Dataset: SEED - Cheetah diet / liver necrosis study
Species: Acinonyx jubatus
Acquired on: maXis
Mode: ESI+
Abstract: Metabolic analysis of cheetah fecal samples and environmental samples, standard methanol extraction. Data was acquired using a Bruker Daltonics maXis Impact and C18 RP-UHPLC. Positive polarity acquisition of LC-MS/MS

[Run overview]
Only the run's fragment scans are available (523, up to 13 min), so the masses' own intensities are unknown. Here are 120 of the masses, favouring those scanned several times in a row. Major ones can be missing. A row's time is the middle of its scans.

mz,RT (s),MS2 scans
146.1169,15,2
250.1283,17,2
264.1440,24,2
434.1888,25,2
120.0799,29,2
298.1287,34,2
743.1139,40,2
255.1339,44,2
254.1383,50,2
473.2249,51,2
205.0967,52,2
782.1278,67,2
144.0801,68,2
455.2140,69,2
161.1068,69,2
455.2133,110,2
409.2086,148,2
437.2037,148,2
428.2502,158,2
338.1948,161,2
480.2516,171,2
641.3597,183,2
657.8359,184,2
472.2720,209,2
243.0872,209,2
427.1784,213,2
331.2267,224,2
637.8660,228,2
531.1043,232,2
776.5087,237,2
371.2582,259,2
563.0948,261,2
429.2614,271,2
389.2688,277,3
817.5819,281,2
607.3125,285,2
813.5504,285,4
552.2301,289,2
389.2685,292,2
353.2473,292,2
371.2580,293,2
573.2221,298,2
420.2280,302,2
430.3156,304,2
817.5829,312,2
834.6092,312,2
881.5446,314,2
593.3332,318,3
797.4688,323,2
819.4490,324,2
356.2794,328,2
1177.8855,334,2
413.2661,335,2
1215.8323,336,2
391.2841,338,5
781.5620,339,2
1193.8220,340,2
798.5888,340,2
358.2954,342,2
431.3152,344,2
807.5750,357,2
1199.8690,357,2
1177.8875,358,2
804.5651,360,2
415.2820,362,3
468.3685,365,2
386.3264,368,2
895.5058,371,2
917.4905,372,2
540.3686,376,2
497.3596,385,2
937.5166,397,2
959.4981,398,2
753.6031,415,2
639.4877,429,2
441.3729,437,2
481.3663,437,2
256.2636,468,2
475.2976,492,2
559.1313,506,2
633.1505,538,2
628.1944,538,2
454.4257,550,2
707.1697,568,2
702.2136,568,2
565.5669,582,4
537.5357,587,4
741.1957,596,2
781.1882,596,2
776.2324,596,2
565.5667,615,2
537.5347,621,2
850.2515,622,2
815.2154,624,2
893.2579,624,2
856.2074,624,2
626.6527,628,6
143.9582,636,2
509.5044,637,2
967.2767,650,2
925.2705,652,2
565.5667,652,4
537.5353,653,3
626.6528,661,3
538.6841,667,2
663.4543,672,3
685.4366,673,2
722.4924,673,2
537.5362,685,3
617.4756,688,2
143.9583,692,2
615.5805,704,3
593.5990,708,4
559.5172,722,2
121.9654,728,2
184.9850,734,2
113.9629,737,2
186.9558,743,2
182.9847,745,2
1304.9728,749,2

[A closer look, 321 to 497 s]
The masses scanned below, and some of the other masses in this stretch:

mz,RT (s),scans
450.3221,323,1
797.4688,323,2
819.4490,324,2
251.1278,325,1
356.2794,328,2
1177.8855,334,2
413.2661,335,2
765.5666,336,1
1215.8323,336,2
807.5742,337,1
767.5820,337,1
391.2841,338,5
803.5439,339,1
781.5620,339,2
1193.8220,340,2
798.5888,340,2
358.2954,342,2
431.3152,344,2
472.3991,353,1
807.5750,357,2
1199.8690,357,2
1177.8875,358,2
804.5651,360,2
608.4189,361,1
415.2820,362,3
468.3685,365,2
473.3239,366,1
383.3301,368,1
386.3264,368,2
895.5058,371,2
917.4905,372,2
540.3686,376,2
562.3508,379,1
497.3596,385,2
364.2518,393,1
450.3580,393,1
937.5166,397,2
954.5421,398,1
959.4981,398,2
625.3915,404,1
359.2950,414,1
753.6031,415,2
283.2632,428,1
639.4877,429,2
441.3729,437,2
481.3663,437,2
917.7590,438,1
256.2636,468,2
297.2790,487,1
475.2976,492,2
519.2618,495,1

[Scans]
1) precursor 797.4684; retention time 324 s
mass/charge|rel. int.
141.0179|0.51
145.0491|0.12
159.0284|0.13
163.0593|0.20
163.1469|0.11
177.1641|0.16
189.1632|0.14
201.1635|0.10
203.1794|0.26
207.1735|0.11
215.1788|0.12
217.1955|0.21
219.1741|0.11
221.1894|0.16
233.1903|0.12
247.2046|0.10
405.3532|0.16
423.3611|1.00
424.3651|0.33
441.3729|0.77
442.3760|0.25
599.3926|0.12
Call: Tentatively Soyasaponin III, CC1(C)CC(O)C2(C)CCC3(C)C(=CCC4C5(C)CCC(OC6OC(C(=O)O)C(O)C(O)C6OC6OC(CO)C(O)C(O)C6O)C(C)(CO)C5CCC43C)C2C1 or a related isomer (C42H68O14, [M+H]+). Confidence 0.69. Class: Prenol lipids.
Assigned peaks: 141.0179 = C6H5O4+ | 145.0491 = C6H9O4+ | 159.0284 = C6H7O5+ | 163.0593 = C6H11O5+ | 163.1469 = C12H19+ | 189.1632 = C14H21+ | 201.1635 = C15H21+ | 203.1794 = C15H23+ | 207.1735 = C14H23O+ | 215.1788 = C16H23+ | 219.1741 = C15H23O+ | 221.1894 = C15H25O+ | 247.2046 = C17H27O+ | 423.3611 = C30H47O+ | 441.3729 = C30H49O2+ | 599.3926 = C36H55O7+

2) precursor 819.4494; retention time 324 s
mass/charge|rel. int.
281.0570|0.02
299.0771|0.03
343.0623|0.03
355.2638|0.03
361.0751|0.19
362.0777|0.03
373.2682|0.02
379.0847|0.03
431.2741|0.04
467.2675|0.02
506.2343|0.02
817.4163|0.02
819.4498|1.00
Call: Appears at about the same time as scan 1, and together they fit one molecule, C42H68O14, as [M+H]+ there and [M+Na]+ here. Tentatively Soyasaponin III, CC1(C)CC(O)C2(C)CCC3(C)C(=CCC4C5(C)CCC(OC6OC(C(=O)O)C(O)C(O)C6OC6OC(CO)C(O)C(O)C6O)C(C)(CO)C5CCC43C)C2C1 or a related isomer (C42H68O14, [M+Na]+). Confidence 0.53. Class: Prenol lipids.
Assigned peaks: 343.0623 = C12H16NaO10+ | 361.0751 = C14H17O11+ | 373.2682 = C22H38NaO3+ | 431.2741 = C24H40NaO5+ | 819.4498 = C42H68NaO14+ (precursor)

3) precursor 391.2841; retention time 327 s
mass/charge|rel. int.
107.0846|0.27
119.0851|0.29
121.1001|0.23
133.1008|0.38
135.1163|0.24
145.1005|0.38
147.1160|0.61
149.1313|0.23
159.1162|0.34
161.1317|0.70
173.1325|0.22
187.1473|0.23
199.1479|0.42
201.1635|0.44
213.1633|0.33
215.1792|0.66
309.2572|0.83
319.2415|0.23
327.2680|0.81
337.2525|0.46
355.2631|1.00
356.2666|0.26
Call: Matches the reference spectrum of 12-Ketolithocholic acid. Formula C24H38O4, ion [M+H]+, structure CC(CCC(=O)O)C1CCC2C3CCC4CC(O)CCC4(C)C3CC(=O)C12C. (Lipids and lipid-like molecules / Steroids and steroid derivatives).
Assigned peaks: 107.0846 = C8H11+ | 119.0851 = C9H11+ | 121.1001 = C9H13+ | 133.1008 = C10H13+ | 135.1163 = C10H15+ | 145.1005 = C11H13+ | 147.1160 = C11H15+ | 149.1313 = C11H17+ | 159.1162 = C12H15+ | 161.1317 = C12H17+ | 173.1325 = C13H17+ | 187.1473 = C14H19+ | 199.1479 = C15H19+ | 201.1635 = C15H21+ | 213.1633 = C16H21+ | 215.1792 = C16H23+ | 309.2572 = C23H33+ | 319.2415 = C24H31+ | 327.2680 = C23H35O+ (CH2O2 + H2O lost) | 337.2525 = C24H33O+ (3 H2O lost) | 355.2631 = C24H35O2+ (2 H2O lost)

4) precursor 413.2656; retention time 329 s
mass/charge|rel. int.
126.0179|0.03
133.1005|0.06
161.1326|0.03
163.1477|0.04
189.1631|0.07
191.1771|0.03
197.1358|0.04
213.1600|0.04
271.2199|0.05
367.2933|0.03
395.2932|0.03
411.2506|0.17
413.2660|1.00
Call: Elutes with scan 3, and the two masses fit one molecule, C24H38O4, as [M+H]+ there and [M+Na]+ here. So this ion is probably C24H38NaO4+.

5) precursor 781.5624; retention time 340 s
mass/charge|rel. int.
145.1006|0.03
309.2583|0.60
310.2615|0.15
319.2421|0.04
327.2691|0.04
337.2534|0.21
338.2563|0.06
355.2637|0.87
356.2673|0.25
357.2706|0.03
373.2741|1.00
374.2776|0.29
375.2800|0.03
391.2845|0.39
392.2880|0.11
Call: This mass peaks at the same time as that of scan 3, and together they fit one molecule, C24H38O4, as [M+H]+ there and [2M+H]+ here. So this ion is probably C48H77O8+.

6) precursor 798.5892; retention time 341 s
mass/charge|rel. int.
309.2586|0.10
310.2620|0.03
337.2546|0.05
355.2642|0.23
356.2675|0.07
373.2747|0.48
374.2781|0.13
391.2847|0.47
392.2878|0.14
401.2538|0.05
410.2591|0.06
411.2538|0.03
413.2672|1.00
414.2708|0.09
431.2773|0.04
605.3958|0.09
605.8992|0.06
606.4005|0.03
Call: This mass peaks at the same time as that of scan 3, and together they fit one molecule, C24H38O4, as [M+H]+ there and [2M+NH4]+ here. So this ion is probably C48H80NO8+.
Assigned peaks: 373.2747 = C27H35N+• | 413.2672 = C26H37O4+

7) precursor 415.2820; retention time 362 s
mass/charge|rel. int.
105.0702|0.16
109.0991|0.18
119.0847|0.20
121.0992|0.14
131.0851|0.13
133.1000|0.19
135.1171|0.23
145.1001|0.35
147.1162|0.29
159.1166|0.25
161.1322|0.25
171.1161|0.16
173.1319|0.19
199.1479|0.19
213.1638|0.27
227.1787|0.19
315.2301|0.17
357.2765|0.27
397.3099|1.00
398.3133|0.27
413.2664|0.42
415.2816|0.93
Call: Composition C24H40NaO4+; not identified further. Confidence 1.00. Class: Steroids and steroid derivatives.
Assigned peaks: 105.0702 = C8H9+ | 119.0847 = C9H11+ | 131.0851 = C10H11+ | 133.1000 = C10H13+ | 135.1171 = C10H15+ | 145.1001 = C11H13+ | 147.1162 = C11H15+ | 159.1166 = C12H15+ | 161.1322 = C12H17+ | 171.1161 = C13H15+ | 173.1319 = C13H17+ | 199.1479 = C15H19+ | 213.1638 = C16H21+ | 227.1787 = C17H23+ | 315.2301 = C21H31O2+ | 415.2816 = C24H40NaO4+ (precursor)

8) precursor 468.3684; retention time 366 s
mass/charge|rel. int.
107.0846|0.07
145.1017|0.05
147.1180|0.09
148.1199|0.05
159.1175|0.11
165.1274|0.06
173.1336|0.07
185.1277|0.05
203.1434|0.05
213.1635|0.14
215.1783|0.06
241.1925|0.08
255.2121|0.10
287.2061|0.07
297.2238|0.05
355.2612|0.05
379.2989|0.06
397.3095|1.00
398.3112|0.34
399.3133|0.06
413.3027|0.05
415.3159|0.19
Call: [M+NH4]+ of C27H46O5; probably trihydroxycholestanoic acid, CC(CCCC(C)C1CCC2C3C(O)CC4CC(O)CCC4(C)C3CC(O)C12C)C(=O)O or a near isomer. Confidence 0.76. Class: Steroids and steroid derivatives. A better scan would help confirm this.
Structure candidates for C27H46O5 [M+NH4]+, most likely first: trihydroxycholestanoic acid, CC(CCCC(C)C1CCC2C3C(O)CC4CC(O)CCC4(C)C3CC(O)C12C)C(=O)O (0.10) | CCCC1C(O)C2C(CC(O)C3(C)C(C(C)CCC(=O)O)CCC23)C2(C)CCC(O)CC12 (0.06) | 1beta,3alpha,7alpha-trihydroxy-5beta-cholestan-26-oic acid, CC(CCCC(C)C1CCC2C3C(O)CC4CC(O)CC(O)C4(C)C3CCC12C)C(=O)O (0.05) | CC(CCCC(C)C1CC(O)C2C3C(O)CC4CC(O)CCC4(C)C3CCC12C)C(=O)O (0.04) | none of these (0.75)
Assigned peaks: 107.0846 = C8H11+ | 165.1274 = C11H17O+ | 213.1635 = C16H21+ | 215.1783 = C16H23+ | 355.2612 = C24H35O2+ | 379.2989 = C27H39O+ | 397.3095 = C27H41O2+

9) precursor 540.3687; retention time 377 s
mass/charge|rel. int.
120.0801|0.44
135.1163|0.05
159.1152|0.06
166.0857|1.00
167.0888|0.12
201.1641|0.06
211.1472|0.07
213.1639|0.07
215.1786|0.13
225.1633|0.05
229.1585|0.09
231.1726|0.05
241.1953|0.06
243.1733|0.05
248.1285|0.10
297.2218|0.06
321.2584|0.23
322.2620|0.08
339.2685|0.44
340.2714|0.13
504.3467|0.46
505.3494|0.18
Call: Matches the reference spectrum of Phe-DCA. Formula C33H49NO5, ion [M+H]+, structure CC(CCC(=O)NC(Cc1ccccc1)C(=O)O)C1CCC2C3CCC4CC(O)CCC4(C)C3CC(O)C12C. The spectrum does not separate it from Phenylalanine conjugated chenodeoxycholic acid (CC(CCC(=O)NC(Cc1ccccc1)C(=O)O)C1CCC2C3C(O)CC4CC(O)CCC4(C)C3CCC12C).
Assigned peaks: 120.0801 = C8H10N+ | 135.1163 = C10H15+ | 159.1152 = C12H15+ | 166.0857 = C9H12NO2+ | 211.1472 = C16H19+ | 213.1639 = C16H21+ | 215.1786 = C16H23+ | 225.1633 = C17H21+ | 229.1585 = C16H21O+ | 231.1726 = C16H23O+ | 241.1953 = C18H25+ | 243.1733 = C17H23O+ | 339.2685 = C24H35O+ | 504.3467 = C33H46NO3+ (2 H2O lost)

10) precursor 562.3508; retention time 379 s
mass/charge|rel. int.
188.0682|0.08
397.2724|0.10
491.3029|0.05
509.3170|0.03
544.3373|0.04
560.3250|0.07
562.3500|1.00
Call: Comes out with scan 9, and the two masses fit one molecule, C33H49NO5, as [M+H]+ there and [M+Na]+ here. [M+Na]+ of C33H49NO5; probably Phe-DCA, CC(CCC(=O)NC(Cc1ccccc1)C(=O)O)C1CCC2C3CCC4CC(O)CCC4(C)C3CC(O)C12C or a near isomer. Confidence 0.85. Class: Steroids and steroid derivatives.
Structure candidates for C33H49NO5 [M+Na]+, most likely first: Phe-DCA, CC(CCC(=O)NC(Cc1ccccc1)C(=O)O)C1CCC2C3CCC4CC(O)CCC4(C)C3CC(O)C12C (0.14) | CC(CCC(=O)NC(Cc1ccccc1)C(=O)O)C1CCC2C3C(O)CC4CCCCC4(C)C3CC(O)C12C (in silico) (0.03) | none of these (0.83)
Assigned peaks: 188.0682 = C9H11NNaO2+ | 397.2724 = C26H37O3+ | 544.3373 = C33H47NNaO4+ (H2O lost) | 562.3500 = C33H49NNaO5+ (precursor)

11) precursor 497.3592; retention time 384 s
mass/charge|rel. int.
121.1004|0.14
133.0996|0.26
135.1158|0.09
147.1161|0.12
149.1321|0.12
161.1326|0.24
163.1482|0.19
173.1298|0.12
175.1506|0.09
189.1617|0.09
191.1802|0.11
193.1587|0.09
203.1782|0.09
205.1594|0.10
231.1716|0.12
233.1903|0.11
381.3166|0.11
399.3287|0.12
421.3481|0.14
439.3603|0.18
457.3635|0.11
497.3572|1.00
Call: Tentative composition C30H50NaO4+. Confidence 0.67.
Assigned peaks: 121.1004 = C9H13+ | 135.1158 = C10H15+ | 147.1161 = C11H15+ | 149.1321 = C11H17+ | 161.1326 = C12H17+ | 163.1482 = C12H19+ | 193.1587 = C13H21O+ | 203.1782 = C15H23+ | 231.1716 = C14H24NaO+ | 497.3572 = C30H50NaO4+ (precursor)

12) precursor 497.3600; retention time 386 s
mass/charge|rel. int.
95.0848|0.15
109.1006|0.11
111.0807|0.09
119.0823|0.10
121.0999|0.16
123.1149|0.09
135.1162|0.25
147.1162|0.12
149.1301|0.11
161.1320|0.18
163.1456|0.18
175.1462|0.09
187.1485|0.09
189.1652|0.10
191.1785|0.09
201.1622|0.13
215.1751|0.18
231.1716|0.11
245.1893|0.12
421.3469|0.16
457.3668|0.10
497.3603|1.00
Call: Tentative composition C32H49O4+. A better scan would help confirm this. Confidence 0.77.
Assigned peaks: 95.0848 = C7H11+ | 109.1006 = C8H13+ | 111.0807 = C7H11O+ | 121.0999 = C9H13+ | 135.1162 = C10H15+ | 147.1162 = C11H15+ | 161.1320 = C12H17+ | 191.1785 = C14H23+ | 201.1622 = C15H21+ | 245.1893 = C17H25O+ | 421.3469 = C30H45O+ (C2H4O3 lost) | 497.3603 = C32H49O4+ (precursor)

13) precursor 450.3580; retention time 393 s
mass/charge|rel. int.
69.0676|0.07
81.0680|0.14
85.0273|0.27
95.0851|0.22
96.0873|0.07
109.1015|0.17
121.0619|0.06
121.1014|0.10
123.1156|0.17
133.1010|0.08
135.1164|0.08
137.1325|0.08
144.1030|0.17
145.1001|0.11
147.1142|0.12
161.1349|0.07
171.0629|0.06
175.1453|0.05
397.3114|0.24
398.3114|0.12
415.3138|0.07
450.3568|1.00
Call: Composition C27H48NO4+; not identified further. A better scan would help confirm this.

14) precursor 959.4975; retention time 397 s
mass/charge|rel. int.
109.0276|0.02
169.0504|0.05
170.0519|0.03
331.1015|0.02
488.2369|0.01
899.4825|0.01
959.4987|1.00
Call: Composition C49H76NaO17+; not identified further. This ion alone may not settle the call.

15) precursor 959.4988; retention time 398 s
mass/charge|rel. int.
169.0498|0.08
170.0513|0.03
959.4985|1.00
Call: Ion C49H76NaO17+, likely [M+Na]+ of C49H76O17; structure open. This ion alone may not settle the call. Confidence 0.89.
Assigned peaks: 169.0498 = C8H9O4+ | 959.4985 = C49H76NaO17+ (precursor)

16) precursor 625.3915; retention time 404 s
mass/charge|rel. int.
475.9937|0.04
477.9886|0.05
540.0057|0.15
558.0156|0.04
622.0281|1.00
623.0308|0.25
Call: Tentative composition C34H57O10+. This spectrum alone may not be enough to confirm it. Much of the strong signal is not assigned to this ion.

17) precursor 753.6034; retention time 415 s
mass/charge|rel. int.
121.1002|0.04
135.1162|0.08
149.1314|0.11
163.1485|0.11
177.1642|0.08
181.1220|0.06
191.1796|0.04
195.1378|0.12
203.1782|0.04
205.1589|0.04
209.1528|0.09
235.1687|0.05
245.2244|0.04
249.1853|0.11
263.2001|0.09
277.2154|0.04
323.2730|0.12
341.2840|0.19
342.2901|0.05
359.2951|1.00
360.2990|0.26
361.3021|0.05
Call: Composition C48H81O6+; not identified further.

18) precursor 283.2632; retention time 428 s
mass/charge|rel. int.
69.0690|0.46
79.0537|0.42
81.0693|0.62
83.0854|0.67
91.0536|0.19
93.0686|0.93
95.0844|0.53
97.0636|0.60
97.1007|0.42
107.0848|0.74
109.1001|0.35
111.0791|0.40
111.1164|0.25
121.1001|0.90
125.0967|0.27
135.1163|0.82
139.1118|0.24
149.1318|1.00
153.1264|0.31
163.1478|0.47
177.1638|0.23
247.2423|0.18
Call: Ion C18H35O2+, likely [M+H]+ of C18H34O2; structure open. Confidence 0.86. Class: Fatty Acyls.
Assigned peaks: 69.0690 = C5H9+ | 79.0537 = C6H7+ | 81.0693 = C6H9+ | 83.0854 = C6H11+ | 91.0536 = C7H7+ | 93.0686 = C7H9+ | 95.0844 = C7H11+ | 97.0636 = C6H9O+ | 97.1007 = C7H13+ | 107.0848 = C8H11+ | 109.1001 = C8H13+ | 111.0791 = C7H11O+ | 111.1164 = C8H15+ | 121.1001 = C9H13+ | 135.1163 = C10H15+ | 139.1118 = C9H15O+ | 149.1318 = C11H17+ | 153.1264 = C10H17O+

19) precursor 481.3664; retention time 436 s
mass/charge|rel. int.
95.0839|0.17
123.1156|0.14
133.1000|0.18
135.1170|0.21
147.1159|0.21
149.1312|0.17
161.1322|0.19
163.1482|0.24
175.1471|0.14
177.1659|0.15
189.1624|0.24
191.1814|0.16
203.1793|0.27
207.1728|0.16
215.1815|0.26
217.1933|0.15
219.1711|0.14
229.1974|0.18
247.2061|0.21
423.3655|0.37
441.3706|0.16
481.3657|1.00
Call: Ion C30H50NaO3+, likely [M+Na]+ of C30H50O3; structure open. Confidence 0.86.
Assigned peaks: 123.1156 = C9H15+ | 133.1000 = C10H13+ | 135.1170 = C10H15+ | 147.1159 = C11H15+ | 149.1312 = C11H17+ | 161.1322 = C12H17+ | 163.1482 = C12H19+ | 175.1471 = C13H19+ | 189.1624 = C14H21+ | 203.1793 = C15H23+ | 207.1728 = C14H23O+ | 217.1933 = C16H25+ | 219.1711 = C13H24NaO+ | 481.3657 = C30H50NaO3+ (precursor)

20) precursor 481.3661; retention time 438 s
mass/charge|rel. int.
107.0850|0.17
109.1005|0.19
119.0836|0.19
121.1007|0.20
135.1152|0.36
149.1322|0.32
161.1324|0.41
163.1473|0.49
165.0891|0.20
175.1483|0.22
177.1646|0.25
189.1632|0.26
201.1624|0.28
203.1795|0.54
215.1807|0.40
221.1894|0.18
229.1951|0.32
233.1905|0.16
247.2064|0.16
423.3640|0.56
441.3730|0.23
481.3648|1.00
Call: Ion C30H50NaO3+, likely [M+Na]+ of C30H50O3; structure open. Confidence 0.86.
Assigned peaks: 107.0850 = C8H11+ | 109.1005 = C8H13+ | 121.1007 = C9H13+ | 149.1322 = C11H17+ | 161.1324 = C12H17+ | 163.1473 = C12H19+ | 175.1483 = C13H19+ | 189.1632 = C14H21+ | 201.1624 = C15H21+ | 203.1795 = C15H23+ | 221.1894 = C15H25O+ | 229.1951 = C17H25+ | 441.3730 = C30H49O2+ (HNaO lost) | 481.3648 = C30H50NaO3+ (precursor)

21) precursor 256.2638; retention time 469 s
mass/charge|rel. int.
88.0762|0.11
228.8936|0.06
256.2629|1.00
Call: Tentatively Palmitamide, CCCCCCCCCCCCCCCC(N)=O or a related isomer (C16H33NO, [M+H]+). A better scan would help confirm this. Confidence 0.52.
Structure candidates for C16H33NO [M+H]+, most likely first: Palmitamide, CCCCCCCCCCCCCCCC(N)=O (0.34) | none of these (0.66)
Assigned peaks: 88.0762 = C4H10NO+ | 256.2629 = C16H34NO+ (precursor)

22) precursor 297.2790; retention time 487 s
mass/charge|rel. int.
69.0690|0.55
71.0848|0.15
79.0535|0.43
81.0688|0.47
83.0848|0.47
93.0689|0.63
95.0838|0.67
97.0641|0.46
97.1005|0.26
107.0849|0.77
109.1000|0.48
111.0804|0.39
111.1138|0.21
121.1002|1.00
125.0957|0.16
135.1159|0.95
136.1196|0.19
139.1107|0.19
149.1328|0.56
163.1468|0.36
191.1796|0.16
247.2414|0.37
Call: Ion C19H37O2+, likely [M+H]+ of C19H36O2; structure open. Confidence 0.81. Class: Fatty Acyls.
Assigned peaks: 69.0690 = C5H9+ | 71.0848 = C5H11+ | 79.0535 = C6H7+ | 81.0688 = C6H9+ | 83.0848 = C6H11+ | 93.0689 = C7H9+ | 97.0641 = C6H9O+ | 97.1005 = C7H13+ | 107.0849 = C8H11+ | 109.1000 = C8H13+ | 111.0804 = C7H11O+ | 121.1002 = C9H13+ | 125.0957 = C8H13O+ | 135.1159 = C10H15+ | 139.1107 = C9H15O+ | 149.1328 = C11H17+ | 163.1468 = C12H19+ | 247.2414 = C18H31+

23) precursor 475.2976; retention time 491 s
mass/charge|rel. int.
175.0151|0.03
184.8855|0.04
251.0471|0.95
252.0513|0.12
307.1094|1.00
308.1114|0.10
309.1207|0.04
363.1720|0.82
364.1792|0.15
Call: Ion C28H44O4P+, likely [M+H]+ of C28H43O4P; structure open. Confidence 0.90. Class: Organic phosphoric acids and derivatives.
Assigned peaks: 307.1094 = C16H20O4P+ | 363.1720 = C20H28O4P+ | 364.1792 = C20H29O4P+•

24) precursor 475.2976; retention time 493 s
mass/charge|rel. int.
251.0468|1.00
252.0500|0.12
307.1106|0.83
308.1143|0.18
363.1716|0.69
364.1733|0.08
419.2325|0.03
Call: Ion C28H44O4P+, likely [M+H]+ of C28H43O4P; structure open. Confidence 0.90. Class: Organic phosphoric acids and derivatives.
Assigned peaks: 363.1716 = C20H28O4P+

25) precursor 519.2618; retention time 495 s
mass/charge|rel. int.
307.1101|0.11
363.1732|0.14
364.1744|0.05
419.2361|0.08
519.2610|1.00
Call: Elutes with scan 23, and together they fit one molecule, C28H43O4P, as [M+H]+ there and [M+2Na-H]+ here. Going by this scan only: Tentative composition C32H36N2NaO3+. This ion alone may not settle the call. Confidence 0.77.
Assigned peaks: 307.1101 = C23H15O+ | 363.1732 = C27H23O+ | 419.2361 = C31H31O+ | 519.2610 = C32H36N2NaO3+ (precursor)

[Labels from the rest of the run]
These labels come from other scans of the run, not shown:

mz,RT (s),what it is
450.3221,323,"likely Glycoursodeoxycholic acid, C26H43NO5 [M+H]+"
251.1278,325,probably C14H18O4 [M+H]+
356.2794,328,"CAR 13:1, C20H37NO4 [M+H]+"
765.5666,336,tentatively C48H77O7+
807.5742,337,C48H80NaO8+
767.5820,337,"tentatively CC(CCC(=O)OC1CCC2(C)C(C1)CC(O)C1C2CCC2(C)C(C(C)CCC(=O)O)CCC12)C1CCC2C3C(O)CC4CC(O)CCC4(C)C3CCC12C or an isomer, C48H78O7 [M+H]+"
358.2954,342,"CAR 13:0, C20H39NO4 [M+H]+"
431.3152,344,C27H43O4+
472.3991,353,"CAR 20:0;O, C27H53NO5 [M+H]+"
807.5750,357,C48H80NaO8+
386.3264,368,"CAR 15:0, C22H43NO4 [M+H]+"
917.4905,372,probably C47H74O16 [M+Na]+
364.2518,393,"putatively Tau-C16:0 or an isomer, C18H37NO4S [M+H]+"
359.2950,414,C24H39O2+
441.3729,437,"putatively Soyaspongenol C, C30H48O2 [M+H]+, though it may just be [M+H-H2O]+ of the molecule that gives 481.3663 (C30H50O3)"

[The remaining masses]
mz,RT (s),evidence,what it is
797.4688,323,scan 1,"tentatively Soyasaponin III or an isomer, C42H68O14 [M+H]+"
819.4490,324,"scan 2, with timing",probably [M+Na]+ of the molecule that gives 797.4688 (tentatively Soyasaponin III or an isomer)
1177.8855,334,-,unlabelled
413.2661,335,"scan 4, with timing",probably [M+Na]+ of the molecule that gives 391.2841 (putatively 12-Ketolithocholic acid)
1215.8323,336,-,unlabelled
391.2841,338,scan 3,"putatively 12-Ketolithocholic acid, C24H38O4 [M+H]+"
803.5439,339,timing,probably [2M+Na]+ of the molecule that gives 391.2841 (putatively 12-Ketolithocholic acid)
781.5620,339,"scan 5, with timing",probably [2M+H]+ of the molecule that gives 391.2841 (putatively 12-Ketolithocholic acid)
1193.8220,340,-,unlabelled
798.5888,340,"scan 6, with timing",probably [2M+NH4]+ of the molecule that gives 391.2841 (putatively 12-Ketolithocholic acid)
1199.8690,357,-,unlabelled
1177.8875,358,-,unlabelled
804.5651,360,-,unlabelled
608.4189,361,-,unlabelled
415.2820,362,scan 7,C24H40NaO4+
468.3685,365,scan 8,"likely trihydroxycholestanoic acid or an isomer, C27H46O5 [M+NH4]+"
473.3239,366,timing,probably [M+Na]+ of the molecule that gives 468.3685 (likely trihydroxycholestanoic acid or an isomer)
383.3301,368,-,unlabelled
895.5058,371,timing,probably [M+H]+ of the molecule that gives 917.4905 (C47H74O16)
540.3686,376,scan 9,"putatively Phe-DCA or an isomer, C33H49NO5 [M+H]+"
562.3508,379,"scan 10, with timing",probably [M+Na]+ of the molecule that gives 540.3686 (putatively Phe-DCA or an isomer)
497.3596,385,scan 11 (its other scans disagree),tentatively C30H50NaO4+
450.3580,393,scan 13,probably C27H48NO4+
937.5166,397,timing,probably [M+H]+ of the molecule that gives 959.4981 (C49H76O17)
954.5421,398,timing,probably [M+NH4]+ of the molecule that gives 959.4981 (C49H76O17)
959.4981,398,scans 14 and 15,probably C49H76O17 [M+Na]+
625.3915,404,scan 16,tentatively C34H57O10+ (the spectrum may be mixed)
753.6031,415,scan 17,probably C48H81O6+
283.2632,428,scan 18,probably C18H34O2 [M+H]+
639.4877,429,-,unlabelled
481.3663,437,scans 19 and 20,probably C30H50O3 [M+Na]+
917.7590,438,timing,probably [2M+H]+ of the molecule that gives 481.3663 (C30H50O3)
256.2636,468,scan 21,"tentatively Palmitamide or an isomer, C16H33NO [M+H]+, usually a lab contaminant"
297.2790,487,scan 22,probably C19H36O2 [M+H]+
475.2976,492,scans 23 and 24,probably C28H43O4P [M+H]+
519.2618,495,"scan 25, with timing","tentatively C32H36N2NaO3+, though it may just be [M+2Na-H]+ of the molecule that gives 475.2976 (C28H43O4P)"

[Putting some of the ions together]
- At 323 s, 2 masses probably come from one molecule, tentatively Soyasaponin III or an isomer (C42H68O14): 797.4688 [M+H]+ and 819.4490 [M+Na]+.
- At 338 s, 5 masses probably come from one molecule, putatively 12-Ketolithocholic acid (C24H38O4): 391.2841 [M+H]+, 413.2661 [M+Na]+, 781.5620 [2M+H]+, 803.5439 [2M+Na]+ and 798.5888 [2M+NH4]+.
- At 365 s, 2 masses probably come from one molecule, likely trihydroxycholestanoic acid or an isomer (C27H46O5): 468.3685 [M+NH4]+ and 473.3239 [M+Na]+.
- At 372 s, 2 masses probably come from one molecule, C47H74O16: 917.4905 [M+Na]+ and 895.5058 [M+H]+.
- At 376 s, 2 masses probably come from one molecule, putatively Phe-DCA or an isomer (C33H49NO5): 540.3686 [M+H]+ and 562.3508 [M+Na]+.
- At 398 s, 3 masses probably come from one molecule, C49H76O17: 959.4981 [M+Na]+, 937.5166 [M+H]+ and 954.5421 [M+NH4]+.
- At 437 s, 2 masses probably come from one molecule, C30H50O3: 481.3663 [M+Na]+ and 917.7590 [2M+H]+.